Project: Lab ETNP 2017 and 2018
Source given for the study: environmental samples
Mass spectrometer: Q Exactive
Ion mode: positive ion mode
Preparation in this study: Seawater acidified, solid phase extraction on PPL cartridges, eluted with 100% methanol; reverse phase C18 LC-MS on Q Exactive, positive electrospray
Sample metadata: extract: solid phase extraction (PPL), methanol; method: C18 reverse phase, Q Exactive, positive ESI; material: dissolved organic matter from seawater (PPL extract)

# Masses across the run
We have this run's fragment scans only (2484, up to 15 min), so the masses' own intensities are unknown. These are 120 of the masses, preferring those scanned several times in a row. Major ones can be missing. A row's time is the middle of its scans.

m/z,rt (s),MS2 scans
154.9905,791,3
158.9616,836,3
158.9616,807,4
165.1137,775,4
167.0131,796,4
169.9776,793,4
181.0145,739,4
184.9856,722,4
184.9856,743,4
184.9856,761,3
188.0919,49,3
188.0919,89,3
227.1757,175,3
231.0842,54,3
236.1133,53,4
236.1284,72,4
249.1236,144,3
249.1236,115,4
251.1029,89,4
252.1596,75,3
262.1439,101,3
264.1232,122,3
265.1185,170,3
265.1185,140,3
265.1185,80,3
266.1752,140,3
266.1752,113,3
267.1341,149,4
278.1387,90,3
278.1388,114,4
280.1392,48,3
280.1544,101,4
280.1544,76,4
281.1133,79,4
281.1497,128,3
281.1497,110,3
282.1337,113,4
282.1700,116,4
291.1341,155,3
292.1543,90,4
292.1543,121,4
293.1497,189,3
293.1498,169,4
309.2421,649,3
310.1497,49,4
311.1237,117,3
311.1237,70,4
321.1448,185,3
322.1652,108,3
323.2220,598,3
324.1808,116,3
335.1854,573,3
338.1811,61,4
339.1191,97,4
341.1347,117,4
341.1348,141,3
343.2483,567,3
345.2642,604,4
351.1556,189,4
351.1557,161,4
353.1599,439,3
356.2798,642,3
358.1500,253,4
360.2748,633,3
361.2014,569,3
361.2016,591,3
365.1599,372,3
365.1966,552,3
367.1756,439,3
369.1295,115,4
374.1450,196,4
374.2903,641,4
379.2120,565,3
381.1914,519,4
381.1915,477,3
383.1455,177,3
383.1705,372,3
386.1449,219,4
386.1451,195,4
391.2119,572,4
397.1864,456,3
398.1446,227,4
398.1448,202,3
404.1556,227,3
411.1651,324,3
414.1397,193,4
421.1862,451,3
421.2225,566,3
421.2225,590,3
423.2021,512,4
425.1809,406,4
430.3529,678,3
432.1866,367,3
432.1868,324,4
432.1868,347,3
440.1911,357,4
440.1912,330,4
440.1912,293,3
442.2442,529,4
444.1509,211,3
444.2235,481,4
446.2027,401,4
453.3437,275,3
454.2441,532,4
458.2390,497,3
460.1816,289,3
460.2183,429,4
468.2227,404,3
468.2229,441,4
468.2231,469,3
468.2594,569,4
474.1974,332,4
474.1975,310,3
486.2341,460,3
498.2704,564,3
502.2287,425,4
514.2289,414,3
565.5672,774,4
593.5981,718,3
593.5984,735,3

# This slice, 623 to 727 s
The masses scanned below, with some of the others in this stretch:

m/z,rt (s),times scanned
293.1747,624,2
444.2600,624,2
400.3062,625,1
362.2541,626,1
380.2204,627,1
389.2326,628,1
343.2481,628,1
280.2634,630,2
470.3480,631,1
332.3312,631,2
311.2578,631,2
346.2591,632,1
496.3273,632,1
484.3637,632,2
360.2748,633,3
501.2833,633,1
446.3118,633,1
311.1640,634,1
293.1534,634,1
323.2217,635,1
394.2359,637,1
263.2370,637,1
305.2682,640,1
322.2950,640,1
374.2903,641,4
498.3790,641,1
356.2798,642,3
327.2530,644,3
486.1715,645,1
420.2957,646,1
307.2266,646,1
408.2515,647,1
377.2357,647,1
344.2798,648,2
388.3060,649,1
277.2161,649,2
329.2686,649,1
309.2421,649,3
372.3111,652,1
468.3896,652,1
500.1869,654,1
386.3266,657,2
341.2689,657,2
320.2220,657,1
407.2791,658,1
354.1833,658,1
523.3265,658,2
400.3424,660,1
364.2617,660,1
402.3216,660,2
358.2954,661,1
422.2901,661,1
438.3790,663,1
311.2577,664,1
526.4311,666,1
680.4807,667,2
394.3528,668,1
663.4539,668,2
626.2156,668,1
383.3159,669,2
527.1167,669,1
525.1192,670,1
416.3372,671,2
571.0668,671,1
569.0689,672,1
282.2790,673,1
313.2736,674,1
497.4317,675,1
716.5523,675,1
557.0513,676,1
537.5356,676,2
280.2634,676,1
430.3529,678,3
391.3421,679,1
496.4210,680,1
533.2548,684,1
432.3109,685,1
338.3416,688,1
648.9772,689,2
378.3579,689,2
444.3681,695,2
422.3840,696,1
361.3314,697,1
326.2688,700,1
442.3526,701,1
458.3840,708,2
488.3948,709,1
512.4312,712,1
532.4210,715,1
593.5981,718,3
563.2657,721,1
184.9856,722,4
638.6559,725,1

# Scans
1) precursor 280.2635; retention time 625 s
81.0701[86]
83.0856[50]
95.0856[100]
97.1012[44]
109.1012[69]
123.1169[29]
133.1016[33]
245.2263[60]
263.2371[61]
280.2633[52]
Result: The ion is C18H34NO+. Class: Fatty Acyls.
Annotated peaks:
81.0701: C6H9+
83.0856: C6H11+
95.0856: C7H11+
97.1012: C7H13+
109.1012: C8H13+
123.1169: C9H15+
133.1016: C10H13+
245.2263: C18H29+
263.2371: C18H31O+
280.2633: precursor

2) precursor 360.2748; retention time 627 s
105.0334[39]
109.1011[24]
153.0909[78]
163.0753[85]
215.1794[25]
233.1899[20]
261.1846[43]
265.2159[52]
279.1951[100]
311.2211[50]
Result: The ion is C19H38NO5+.
Annotated peaks:
105.0334: C7H5O+
109.1011: C8H13+
153.0909: C9H13O2+
163.0753: C10H11O2+
215.1794: C16H23+
233.1899: C16H25O+
261.1846: C17H25O2+
265.2159: C17H29O2+
279.1951: C17H27O3+
311.2211: C18H31O4+

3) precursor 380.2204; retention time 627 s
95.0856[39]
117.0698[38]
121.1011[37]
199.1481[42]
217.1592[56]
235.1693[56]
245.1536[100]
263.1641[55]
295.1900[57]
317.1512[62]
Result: Fragments with one fitting formula: 121.1011 C9H13+, 117.0698 C9H9+, 95.0856 C7H11+.

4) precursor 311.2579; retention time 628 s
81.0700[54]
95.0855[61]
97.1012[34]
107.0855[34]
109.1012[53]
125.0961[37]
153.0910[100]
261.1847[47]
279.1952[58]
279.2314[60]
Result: The ion is C19H35O3+.
Annotated peaks:
81.0700: C6H9+
95.0855: C7H11+
97.1012: C7H13+
107.0855: C8H11+
109.1012: C8H13+
125.0961: C8H13O+
153.0910: C9H13O2+
279.2314: C18H31O2+

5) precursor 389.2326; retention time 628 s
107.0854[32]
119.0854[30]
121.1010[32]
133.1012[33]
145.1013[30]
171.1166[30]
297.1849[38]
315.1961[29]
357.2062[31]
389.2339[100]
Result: The ion is C23H33O5+.
Annotated peaks:
107.0854: C8H11+
119.0854: C9H11+
121.1010: C9H13+
133.1012: C10H13+
145.1013: C11H13+
171.1166: C13H15+
297.1849: C20H25O2+
315.1961: C20H27O3+
357.2062: C22H29O4+
389.2339: precursor

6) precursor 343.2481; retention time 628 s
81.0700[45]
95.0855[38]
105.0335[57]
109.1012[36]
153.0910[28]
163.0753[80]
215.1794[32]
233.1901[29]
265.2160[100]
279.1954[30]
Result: Likely formula C19H34O5 ([M+H]+, ion C19H35O5+). Class: Fatty Acyls.
Annotated peaks:
81.0700: C6H9+
95.0855: C7H11+
105.0335: C7H5O+
109.1012: C8H13+
153.0910: C9H13O2+
163.0753: C10H11O2+
215.1794: C16H23+
233.1901: C16H25O+
265.2160: C17H29O2+
279.1954: C17H27O3+

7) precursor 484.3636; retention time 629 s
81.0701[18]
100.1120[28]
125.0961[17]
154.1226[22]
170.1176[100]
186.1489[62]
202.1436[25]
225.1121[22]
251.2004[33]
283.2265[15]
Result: Likely formula C27H49NO6 ([M+H]+, ion C27H50NO6+).
Annotated peaks:
81.0701: C6H9+
100.1120: C6H14N+
125.0961: C8H13O+
154.1226: C9H16NO+
170.1176: C9H16NO2+
186.1489: C10H20NO2+
202.1436: C10H20NO3+
225.1121: C12H17O4+
251.2004: C16H27O2+
283.2265: C17H31O3+

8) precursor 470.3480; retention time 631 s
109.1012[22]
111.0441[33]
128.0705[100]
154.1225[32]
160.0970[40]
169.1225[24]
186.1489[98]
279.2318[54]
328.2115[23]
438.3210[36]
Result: The ion is C26H48NO6+.
Annotated peaks:
109.1012: C8H13+
111.0441: C6H7O2+
128.0705: C6H10NO2+
154.1225: C9H16NO+
160.0970: C7H14NO3+
169.1225: C10H17O2+
186.1489: C10H20NO2+
279.2318: C18H31O2+
328.2115: C17H30NO5+
438.3210: C25H44NO5+

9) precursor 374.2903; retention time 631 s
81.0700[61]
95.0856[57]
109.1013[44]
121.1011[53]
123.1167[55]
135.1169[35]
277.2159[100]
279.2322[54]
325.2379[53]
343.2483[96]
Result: Likely formula C20H36O5 ([M+NH4]+, ion C20H40NO5+).
Annotated peaks:
81.0700: C6H9+
95.0856: C7H11+
109.1013: C8H13+
121.1011: C9H13+
123.1167: C9H15+
135.1169: C10H15+
277.2159: C18H29O2+
279.2322: C18H31O2+
325.2379: C19H33O4+
343.2483: C19H35O5+

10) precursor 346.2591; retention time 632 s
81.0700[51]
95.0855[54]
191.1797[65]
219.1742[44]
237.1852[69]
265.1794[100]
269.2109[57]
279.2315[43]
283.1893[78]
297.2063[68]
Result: Tentative composition C18H36NO5+.
Annotated peaks:
81.0700: C6H9+
95.0855: C7H11+
219.1742: C15H23O+
237.1852: C15H25O2+
265.1794: C16H25O3+
269.2109: C16H29O3+
283.1893: C16H27O4+
297.2063: C17H29O4+

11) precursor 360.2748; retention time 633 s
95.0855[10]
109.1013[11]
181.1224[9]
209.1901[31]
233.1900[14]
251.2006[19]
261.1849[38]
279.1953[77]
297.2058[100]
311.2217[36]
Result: Comes out with scan 6, and together they fit one molecule, C19H34O5, as [M+H]+ there and [M+NH4]+ here. That would make the ion C19H38NO5+.
Annotated peaks:
95.0855: C7H11+
109.1013: C8H13+
181.1224: C11H17O2+
209.1901: C14H25O+
233.1900: C16H25O+
251.2006: C16H27O2+
261.1849: C17H25O2+
279.1953: C17H27O3+
297.2058: C17H29O4+
311.2217: C18H31O4+

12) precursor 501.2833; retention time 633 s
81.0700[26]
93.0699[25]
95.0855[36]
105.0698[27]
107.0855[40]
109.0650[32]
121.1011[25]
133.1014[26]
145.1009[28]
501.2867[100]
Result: Level 4: C29H40O7 | [M+H]+.
Annotated peaks:
81.0700: C6H9+
93.0699: C7H9+
95.0855: C7H11+
105.0698: C8H9+
107.0855: C8H11+
109.0650: C7H9O+
121.1011: C9H13+
133.1014: C10H13+
145.1009: C11H13+
501.2867: precursor

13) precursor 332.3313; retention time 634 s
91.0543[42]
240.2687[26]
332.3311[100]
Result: The ion is C23H42N+. Class: Benzene and substituted derivatives.
Annotated peaks:
91.0543: C7H7+
240.2687: C16H34N+
332.3311: precursor

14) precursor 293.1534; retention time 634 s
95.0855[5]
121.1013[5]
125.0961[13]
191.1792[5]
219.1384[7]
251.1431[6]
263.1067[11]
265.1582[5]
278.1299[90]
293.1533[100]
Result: The ion is C20H21O2+.
Annotated peaks:
95.0855: C7H11+
121.1013: C9H13+
125.0961: C8H13O+
251.1431: C18H19O+
263.1067: C18H15O2+
265.1582: C19H21O+
278.1299: C19H18O2+•
293.1533: precursor

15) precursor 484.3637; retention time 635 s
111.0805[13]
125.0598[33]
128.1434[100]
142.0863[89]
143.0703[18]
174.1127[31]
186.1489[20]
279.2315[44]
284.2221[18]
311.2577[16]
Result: The ion is C27H50NO6+.
Annotated peaks:
111.0805: C7H11O+
125.0598: C7H9O2+
128.1434: C8H18N+
142.0863: C7H12NO2+
143.0703: C7H11O3+
174.1127: C8H16NO3+
186.1489: C10H20NO2+
279.2315: C18H31O2+
284.2221: C16H30NO3+
311.2577: C19H35O3+

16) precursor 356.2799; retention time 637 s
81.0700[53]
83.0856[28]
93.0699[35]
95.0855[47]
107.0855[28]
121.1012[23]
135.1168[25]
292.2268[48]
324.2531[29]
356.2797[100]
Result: The ion is C20H38NO4+.
Annotated peaks:
81.0700: C6H9+
83.0856: C6H11+
93.0699: C7H9+
95.0855: C7H11+
107.0855: C8H11+
121.1012: C9H13+
135.1168: C10H15+
292.2268: C18H30NO2+
324.2531: C19H34NO3+
356.2797: precursor

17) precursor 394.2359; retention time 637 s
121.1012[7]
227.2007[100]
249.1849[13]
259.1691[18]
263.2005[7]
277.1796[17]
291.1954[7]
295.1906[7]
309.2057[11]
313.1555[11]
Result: Tentative composition C20H37KNO4+. Another ion of the same compound would help confirm this.
Annotated peaks:
121.1012: C9H13+
227.2007: C14H27O2+
249.1849: C16H25O2+
259.1691: C17H23O2+
263.2005: C17H27O2+
277.1796: C17H25O3+
291.1954: C18H27O3+
295.1906: C17H27O4+
309.2057: C18H29O4+
313.1555: C18H26KO2+

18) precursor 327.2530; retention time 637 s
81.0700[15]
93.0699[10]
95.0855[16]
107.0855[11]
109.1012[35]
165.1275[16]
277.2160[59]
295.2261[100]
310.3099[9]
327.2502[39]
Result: Likely formula C19H34O4 ([M+H]+, ion C19H35O4+).
Annotated peaks:
81.0700: C6H9+
93.0699: C7H9+
95.0855: C7H11+
107.0855: C8H11+
109.1012: C8H13+
165.1275: C11H17O+
277.2160: C18H29O2+
295.2261: C18H31O3+
327.2502: precursor
Candidates for C19H34O4 [M+H]+, with the chance of each:
methyl 9,12-dioxooctadecanoate, CCCCCCC(=O)CCC(=O)CCCCCCCC(=O)OC: 0.22
methyl 8,11-dioxooctadecanoate, CCCCCCCC(=O)CCC(=O)CCCCCCC(=O)OC: 0.03
none of these: 0.75

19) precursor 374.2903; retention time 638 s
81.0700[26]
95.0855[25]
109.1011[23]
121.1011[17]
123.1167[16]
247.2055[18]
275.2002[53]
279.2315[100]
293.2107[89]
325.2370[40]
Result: Likely formula C20H36O5 ([M+NH4]+, ion C20H40NO5+).
Annotated peaks:
81.0700: C6H9+
95.0855: C7H11+
109.1011: C8H13+
121.1011: C9H13+
123.1167: C9H15+
247.2055: C17H27O+
275.2002: C18H27O2+
279.2315: C18H31O2+
293.2107: C18H29O3+
325.2370: C19H33O4+

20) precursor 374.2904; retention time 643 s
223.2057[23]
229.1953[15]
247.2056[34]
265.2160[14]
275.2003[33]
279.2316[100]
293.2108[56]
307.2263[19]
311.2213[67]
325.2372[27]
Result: Likely formula C20H36O5 ([M+NH4]+, ion C20H40NO5+).
Annotated peaks:
223.2057: C15H27O+
229.1953: C17H25+
247.2056: C17H27O+
265.2160: C17H29O2+
275.2003: C18H27O2+
279.2316: C18H31O2+
293.2108: C18H29O3+
307.2263: C19H31O3+
311.2213: C18H31O4+
325.2372: C19H33O4+

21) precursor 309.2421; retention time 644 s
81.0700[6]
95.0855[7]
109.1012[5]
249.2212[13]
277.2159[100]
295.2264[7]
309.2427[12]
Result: The ion is C19H33O3+. Class: Fatty Acyls.
Annotated peaks:
81.0700: C6H9+
95.0855: C7H11+
109.1012: C8H13+
249.2212: C17H29O+
277.2159: C18H29O2+
295.2264: C18H31O3+
309.2427: precursor

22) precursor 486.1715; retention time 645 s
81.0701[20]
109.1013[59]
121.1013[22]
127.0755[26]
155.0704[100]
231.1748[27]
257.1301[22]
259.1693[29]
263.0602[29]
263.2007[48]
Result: Tentative formulas, best first: C20H28N3O11+, score 0.15. Fragments with one fitting formula: 155.0704 C8H11O3+, 127.0755 C7H11O2+, 121.1013 C9H13+, 109.1013 C8H13+, 81.0701 C6H9+.

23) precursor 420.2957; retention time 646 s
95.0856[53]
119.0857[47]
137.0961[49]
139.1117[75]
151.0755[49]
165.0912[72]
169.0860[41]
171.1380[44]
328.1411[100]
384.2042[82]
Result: Likely formula C21H38O7 ([M+NH4]+, ion C21H42NO7+).
Annotated peaks:
95.0856: C7H11+
119.0857: C9H11+
137.0961: C9H13O+
139.1117: C9H15O+
151.0755: C9H11O2+
165.0912: C10H13O2+
169.0860: C9H13O3+
171.1380: C10H19O2+

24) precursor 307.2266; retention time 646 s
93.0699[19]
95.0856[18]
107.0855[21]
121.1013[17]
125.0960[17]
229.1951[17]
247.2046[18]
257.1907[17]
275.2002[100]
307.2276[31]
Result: The ion is C19H31O3+.
Annotated peaks:
93.0699: C7H9+
95.0856: C7H11+
107.0855: C8H11+
121.1013: C9H13+
125.0960: C8H13O+
229.1951: C17H25+
247.2046: C17H27O+
257.1907: C18H25O+
275.2002: C18H27O2+
307.2276: precursor

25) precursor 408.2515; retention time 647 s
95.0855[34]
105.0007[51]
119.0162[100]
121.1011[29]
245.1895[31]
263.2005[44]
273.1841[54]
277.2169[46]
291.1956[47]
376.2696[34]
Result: Tentative composition C21H39KNO4+. Another ion of the same compound would help confirm this.
Annotated peaks:
95.0855: C7H11+
121.1011: C9H13+
263.2005: C17H27O2+
273.1841: C18H25O2+
277.2169: C18H29O2+
291.1956: C18H27O3+

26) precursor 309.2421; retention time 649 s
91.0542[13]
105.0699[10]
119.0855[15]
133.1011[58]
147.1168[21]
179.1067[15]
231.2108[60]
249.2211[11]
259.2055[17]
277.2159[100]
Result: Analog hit: Methyl jasmonate | CCC=CCC1C(=O)CCC1CC(=O)OC | [M+H]+ | delta +84.0939 | +C6H12. That gives C19H32O3 ([M+H]+). The scaffold is a hypothesis.
Annotated peaks:
91.0542: C7H7+
105.0699: C8H9+
119.0855: C9H11+
133.1011: C10H13+
147.1168: C11H15+
231.2108: C17H27+
249.2211: C17H29O+
259.2055: C18H27O+
277.2159: C18H29O2+

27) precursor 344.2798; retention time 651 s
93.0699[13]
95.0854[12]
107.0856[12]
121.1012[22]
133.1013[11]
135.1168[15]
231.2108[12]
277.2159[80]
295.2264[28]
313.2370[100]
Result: This mass peaks at the same time as that of scan 18, and together they fit one molecule, C19H34O4, as [M+H]+ there and [M+NH4]+ here. The ion is then C19H38NO4+.
Annotated peaks:
93.0699: C7H9+
95.0854: C7H11+
107.0856: C8H11+
121.1012: C9H13+
133.1013: C10H13+
135.1168: C10H15+
231.2108: C17H27+
277.2159: C18H29O2+
295.2264: C18H31O3+
313.2370: C18H33O4+

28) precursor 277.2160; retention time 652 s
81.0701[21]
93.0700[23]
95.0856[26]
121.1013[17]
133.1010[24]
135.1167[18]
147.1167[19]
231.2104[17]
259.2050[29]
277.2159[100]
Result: The ion is C18H29O2+.
Annotated peaks:
81.0701: C6H9+
93.0700: C7H9+
95.0856: C7H11+
121.1013: C9H13+
133.1010: C10H13+
135.1167: C10H15+
147.1167: C11H15+
231.2104: C17H27+
259.2050: C18H27O+
277.2159: precursor

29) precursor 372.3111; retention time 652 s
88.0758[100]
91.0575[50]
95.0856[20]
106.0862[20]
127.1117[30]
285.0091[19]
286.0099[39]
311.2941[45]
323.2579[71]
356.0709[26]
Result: The ion is C21H42NO4+.
Annotated peaks:
95.0856: C7H11+
127.1117: C8H15O+
311.2941: C20H39O2+
323.2579: C20H35O3+

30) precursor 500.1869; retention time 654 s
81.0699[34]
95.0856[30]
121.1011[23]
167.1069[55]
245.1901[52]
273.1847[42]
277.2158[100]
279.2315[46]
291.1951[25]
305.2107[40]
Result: Tentative formulas, best first: C21H30N3O11+, score 0.38. Fragments with one fitting formula: 121.1011 C9H13+, 95.0856 C7H11+, 81.0699 C6H9+.

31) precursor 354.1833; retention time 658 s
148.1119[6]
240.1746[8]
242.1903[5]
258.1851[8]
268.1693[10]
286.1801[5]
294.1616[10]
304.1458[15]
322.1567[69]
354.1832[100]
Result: Tentative composition C19H29ClNO3+.
Annotated peaks:
148.1119: C10H14N+
240.1746: C17H22N+
242.1903: C17H24N+
258.1851: C17H24NO+
268.1693: C18H22NO+
286.1801: C18H24NO2+
294.1616: C17H25ClNO+
304.1458: C18H23ClNO+
322.1567: C18H25ClNO2+
354.1832: precursor

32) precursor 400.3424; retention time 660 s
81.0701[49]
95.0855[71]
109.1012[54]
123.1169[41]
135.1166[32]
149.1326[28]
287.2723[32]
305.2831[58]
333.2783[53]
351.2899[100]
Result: Likely formula C23H42O4 ([M+NH4]+, ion C23H46NO4+).
Annotated peaks:
81.0701: C6H9+
95.0855: C7H11+
109.1012: C8H13+
123.1169: C9H15+
135.1166: C10H15+
149.1326: C11H17+
287.2723: C21H35+
305.2831: C21H37O+
333.2783: C22H37O2+
351.2899: C22H39O3+

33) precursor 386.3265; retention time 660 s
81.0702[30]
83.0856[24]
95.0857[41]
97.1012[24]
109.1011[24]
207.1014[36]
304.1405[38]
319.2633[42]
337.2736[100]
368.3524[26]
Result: Likely formula C22H40O4 ([M+NH4]+, ion C22H44NO4+).
Annotated peaks:
81.0702: C6H9+
83.0856: C6H11+
95.0857: C7H11+
97.1012: C7H13+
109.1011: C8H13+
319.2633: C21H35O2+
337.2736: C21H37O3+

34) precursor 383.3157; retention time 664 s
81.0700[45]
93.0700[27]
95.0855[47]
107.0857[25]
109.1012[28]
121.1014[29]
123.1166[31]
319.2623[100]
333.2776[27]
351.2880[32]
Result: Likely formula C23H42O4 ([M+H]+, ion C23H43O4+). Class: Fatty Acyls.
Annotated peaks:
81.0700: C6H9+
93.0700: C7H9+
95.0855: C7H11+
107.0857: C8H11+
109.1012: C8H13+
121.1014: C9H13+
123.1166: C9H15+
319.2623: C21H35O2+
333.2776: C22H37O2+
351.2880: C22H39O3+
Candidates for C23H42O4 [M+H]+, with the chance of each:
dimethyl henicos-10-enedioate, COC(=O)CCCCCCCCC=CCCCCCCCCCC(=O)OC: 0.15
none of these: 0.85

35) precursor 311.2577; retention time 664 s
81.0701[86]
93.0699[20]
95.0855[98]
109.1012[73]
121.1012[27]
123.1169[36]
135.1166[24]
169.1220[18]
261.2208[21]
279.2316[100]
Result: Level 3: related to FA 18:2;O, with +CH2 (+14.0157 Da). Formula C19H34O3, [M+H]+. Most simply one more CH2 (methylated form or homolog), position undetermined. The scaffold is a hypothesis.
Annotated peaks:
81.0701: C6H9+
93.0699: C7H9+
95.0855: C7H11+
109.1012: C8H13+
121.1012: C9H13+
123.1169: C9H15+
135.1166: C10H15+
261.2208: C18H29O+
279.2316: C18H31O2+

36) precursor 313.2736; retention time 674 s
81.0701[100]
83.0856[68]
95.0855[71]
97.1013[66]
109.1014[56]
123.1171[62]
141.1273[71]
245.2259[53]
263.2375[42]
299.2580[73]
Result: The ion is C19H37O3+. Class: Fatty Acyls.
Annotated peaks:
81.0701: C6H9+
83.0856: C6H11+
95.0855: C7H11+
97.1013: C7H13+
109.1014: C8H13+
123.1171: C9H15+
141.1273: C9H17O+
245.2259: C18H29+
263.2375: C18H31O+
299.2580: C18H35O3+

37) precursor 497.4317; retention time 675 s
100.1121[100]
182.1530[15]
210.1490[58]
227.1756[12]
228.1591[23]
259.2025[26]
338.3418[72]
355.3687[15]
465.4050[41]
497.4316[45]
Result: Likely formula C29H56N2O4 ([M+H]+, ion C29H57N2O4+). Class: Fatty Acyls.
Annotated peaks:
100.1121: C6H14N+
210.1490: C12H20NO2+
227.1756: C12H23N2O2+
228.1591: C12H22NO3+
259.2025: C13H27N2O3+
338.3418: C22H44NO+
355.3687: C22H47N2O+
465.4050: C28H53N2O3+
497.4316: precursor

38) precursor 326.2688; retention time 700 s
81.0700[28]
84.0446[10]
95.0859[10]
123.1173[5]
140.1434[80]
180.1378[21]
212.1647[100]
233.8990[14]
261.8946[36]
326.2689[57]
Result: Tentative composition C19H36NO3+.
Annotated peaks:
81.0700: C6H9+
84.0446: C4H6NO+
95.0859: C7H11+
123.1173: C9H15+
140.1434: C9H18N+
180.1378: C11H18NO+
212.1647: C12H22NO2+
326.2689: precursor

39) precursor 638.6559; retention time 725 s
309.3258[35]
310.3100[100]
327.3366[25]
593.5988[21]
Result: Tentative formulas, best first: C40H84N3O2+, score 0.40. Losses from the precursor: C2H7N to 593.5988.

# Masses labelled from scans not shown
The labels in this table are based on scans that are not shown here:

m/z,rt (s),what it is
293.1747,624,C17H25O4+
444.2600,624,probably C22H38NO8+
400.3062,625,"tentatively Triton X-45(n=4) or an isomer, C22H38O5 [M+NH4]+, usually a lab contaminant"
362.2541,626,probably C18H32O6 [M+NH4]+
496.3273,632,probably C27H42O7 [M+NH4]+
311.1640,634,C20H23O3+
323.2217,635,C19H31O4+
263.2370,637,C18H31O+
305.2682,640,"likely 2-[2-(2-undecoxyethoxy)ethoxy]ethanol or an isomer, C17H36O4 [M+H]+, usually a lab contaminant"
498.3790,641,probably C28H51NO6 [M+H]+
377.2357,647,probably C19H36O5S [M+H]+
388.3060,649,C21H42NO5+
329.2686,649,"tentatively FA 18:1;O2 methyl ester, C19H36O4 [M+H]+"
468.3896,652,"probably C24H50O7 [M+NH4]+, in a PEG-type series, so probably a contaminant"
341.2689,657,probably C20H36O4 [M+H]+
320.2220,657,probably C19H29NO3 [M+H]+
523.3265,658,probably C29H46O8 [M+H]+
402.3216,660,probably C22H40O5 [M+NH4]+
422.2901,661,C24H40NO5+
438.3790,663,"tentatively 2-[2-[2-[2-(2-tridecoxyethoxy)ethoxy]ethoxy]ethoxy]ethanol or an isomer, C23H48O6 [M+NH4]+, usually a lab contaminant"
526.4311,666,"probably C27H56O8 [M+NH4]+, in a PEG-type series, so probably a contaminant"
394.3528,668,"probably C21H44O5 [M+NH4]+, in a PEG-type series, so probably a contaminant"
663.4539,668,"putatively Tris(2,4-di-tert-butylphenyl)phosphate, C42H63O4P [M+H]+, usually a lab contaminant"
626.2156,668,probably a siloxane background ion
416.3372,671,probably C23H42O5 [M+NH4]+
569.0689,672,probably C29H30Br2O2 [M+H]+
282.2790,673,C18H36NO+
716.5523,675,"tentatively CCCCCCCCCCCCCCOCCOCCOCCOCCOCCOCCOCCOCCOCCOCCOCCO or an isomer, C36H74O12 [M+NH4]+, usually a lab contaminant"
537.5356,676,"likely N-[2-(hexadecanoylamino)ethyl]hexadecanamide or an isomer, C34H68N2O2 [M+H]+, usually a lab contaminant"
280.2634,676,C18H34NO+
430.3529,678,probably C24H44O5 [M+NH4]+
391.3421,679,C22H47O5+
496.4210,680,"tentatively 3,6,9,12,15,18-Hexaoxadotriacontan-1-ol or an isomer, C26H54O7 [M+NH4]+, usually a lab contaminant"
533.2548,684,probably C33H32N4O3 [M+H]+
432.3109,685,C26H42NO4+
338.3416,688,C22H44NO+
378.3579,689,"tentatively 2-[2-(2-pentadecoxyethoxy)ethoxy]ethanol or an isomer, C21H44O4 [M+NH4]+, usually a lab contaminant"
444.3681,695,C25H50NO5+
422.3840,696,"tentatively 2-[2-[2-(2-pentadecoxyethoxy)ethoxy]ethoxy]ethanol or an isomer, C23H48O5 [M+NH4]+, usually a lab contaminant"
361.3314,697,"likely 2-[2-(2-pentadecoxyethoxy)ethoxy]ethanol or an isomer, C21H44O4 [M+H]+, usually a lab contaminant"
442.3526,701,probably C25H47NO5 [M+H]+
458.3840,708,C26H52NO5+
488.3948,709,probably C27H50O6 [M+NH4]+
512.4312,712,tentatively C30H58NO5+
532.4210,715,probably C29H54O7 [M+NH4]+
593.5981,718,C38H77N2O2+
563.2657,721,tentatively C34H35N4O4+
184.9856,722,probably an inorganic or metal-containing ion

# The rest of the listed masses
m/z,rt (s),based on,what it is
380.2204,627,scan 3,no label
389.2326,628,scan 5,C23H33O5+
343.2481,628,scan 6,probably C19H34O5 [M+H]+
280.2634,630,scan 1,C18H34NO+
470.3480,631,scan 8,C26H48NO6+
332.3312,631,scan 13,C23H42N+
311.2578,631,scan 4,C19H35O3+
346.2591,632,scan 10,tentatively C18H36NO5+
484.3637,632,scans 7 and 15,probably C27H49NO6 [M+H]+
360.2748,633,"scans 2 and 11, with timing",probably [M+NH4]+ of the molecule that gives 343.2481 (C19H34O5)
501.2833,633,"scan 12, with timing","probably C29H40O7 [M+H]+, though it may just be [M+Na]+ of the molecule that gives 496.3273 (C27H42O7)"
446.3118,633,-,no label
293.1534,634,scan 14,C20H21O2+
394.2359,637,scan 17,tentatively C20H37KNO4+
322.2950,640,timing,"probably [M+NH4]+ of the molecule that gives 305.2682 (likely 2-[2-(2-undecoxyethoxy)ethoxy]ethanol or an isomer), usually a lab contaminant"
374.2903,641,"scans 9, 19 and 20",probably C20H36O5 [M+NH4]+
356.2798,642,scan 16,C20H38NO4+
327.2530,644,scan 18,probably C19H34O4 [M+H]+
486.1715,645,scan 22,no label
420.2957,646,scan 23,probably C21H38O7 [M+NH4]+
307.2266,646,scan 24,C19H31O3+
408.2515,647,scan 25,tentatively C21H39KNO4+
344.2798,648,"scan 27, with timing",probably [M+NH4]+ of the molecule that gives 327.2530 (C19H34O4)
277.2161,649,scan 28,C18H29O2+
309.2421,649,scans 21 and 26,probably C19H32O3 [M+H]+
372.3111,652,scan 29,C21H42NO4+
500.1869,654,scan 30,no label
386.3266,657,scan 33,probably C22H40O4 [M+NH4]+
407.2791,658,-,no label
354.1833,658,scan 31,tentatively C19H29ClNO3+
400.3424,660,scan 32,probably C23H42O4 [M+NH4]+
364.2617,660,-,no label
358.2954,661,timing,probably [M+NH4]+ of the molecule that gives 341.2689 (C20H36O4)
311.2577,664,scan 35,probably C19H34O3 [M+H]+
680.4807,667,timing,"probably [M+NH4]+ of the molecule that gives 663.4539 (putatively Tris(2,4-di-tert-butylphenyl)phosphate), usually a lab contaminant"
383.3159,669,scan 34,probably C23H42O4 [M+H]+
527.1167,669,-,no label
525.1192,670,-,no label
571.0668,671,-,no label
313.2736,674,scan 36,C19H37O3+
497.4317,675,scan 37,probably C29H56N2O4 [M+H]+
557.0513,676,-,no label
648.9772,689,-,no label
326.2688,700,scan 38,tentatively C19H36NO3+
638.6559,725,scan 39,no label

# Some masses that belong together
- At 628 s, 2 masses probably come from one molecule, C19H34O5: 343.2481 [M+H]+ and 360.2748 [M+NH4]+.
- At 640 s, 2 masses probably come from one molecule, likely 2-[2-(2-undecoxyethoxy)ethoxy]ethanol or an isomer (C17H36O4), usually a lab contaminant: 305.2682 [M+H]+ and 322.2950 [M+NH4]+.
- At 644 s, 2 masses probably come from one molecule, C19H34O4: 327.2530 [M+H]+ and 344.2798 [M+NH4]+.
- At 657 s, 2 masses probably come from one molecule, C20H36O4: 341.2689 [M+H]+ and 358.2954 [M+NH4]+.
- At 668 s, 2 masses probably come from one molecule, putatively Tris(2,4-di-tert-butylphenyl)phosphate (C42H63O4P), usually a lab contaminant: 663.4539 [M+H]+ and 680.4807 [M+NH4]+.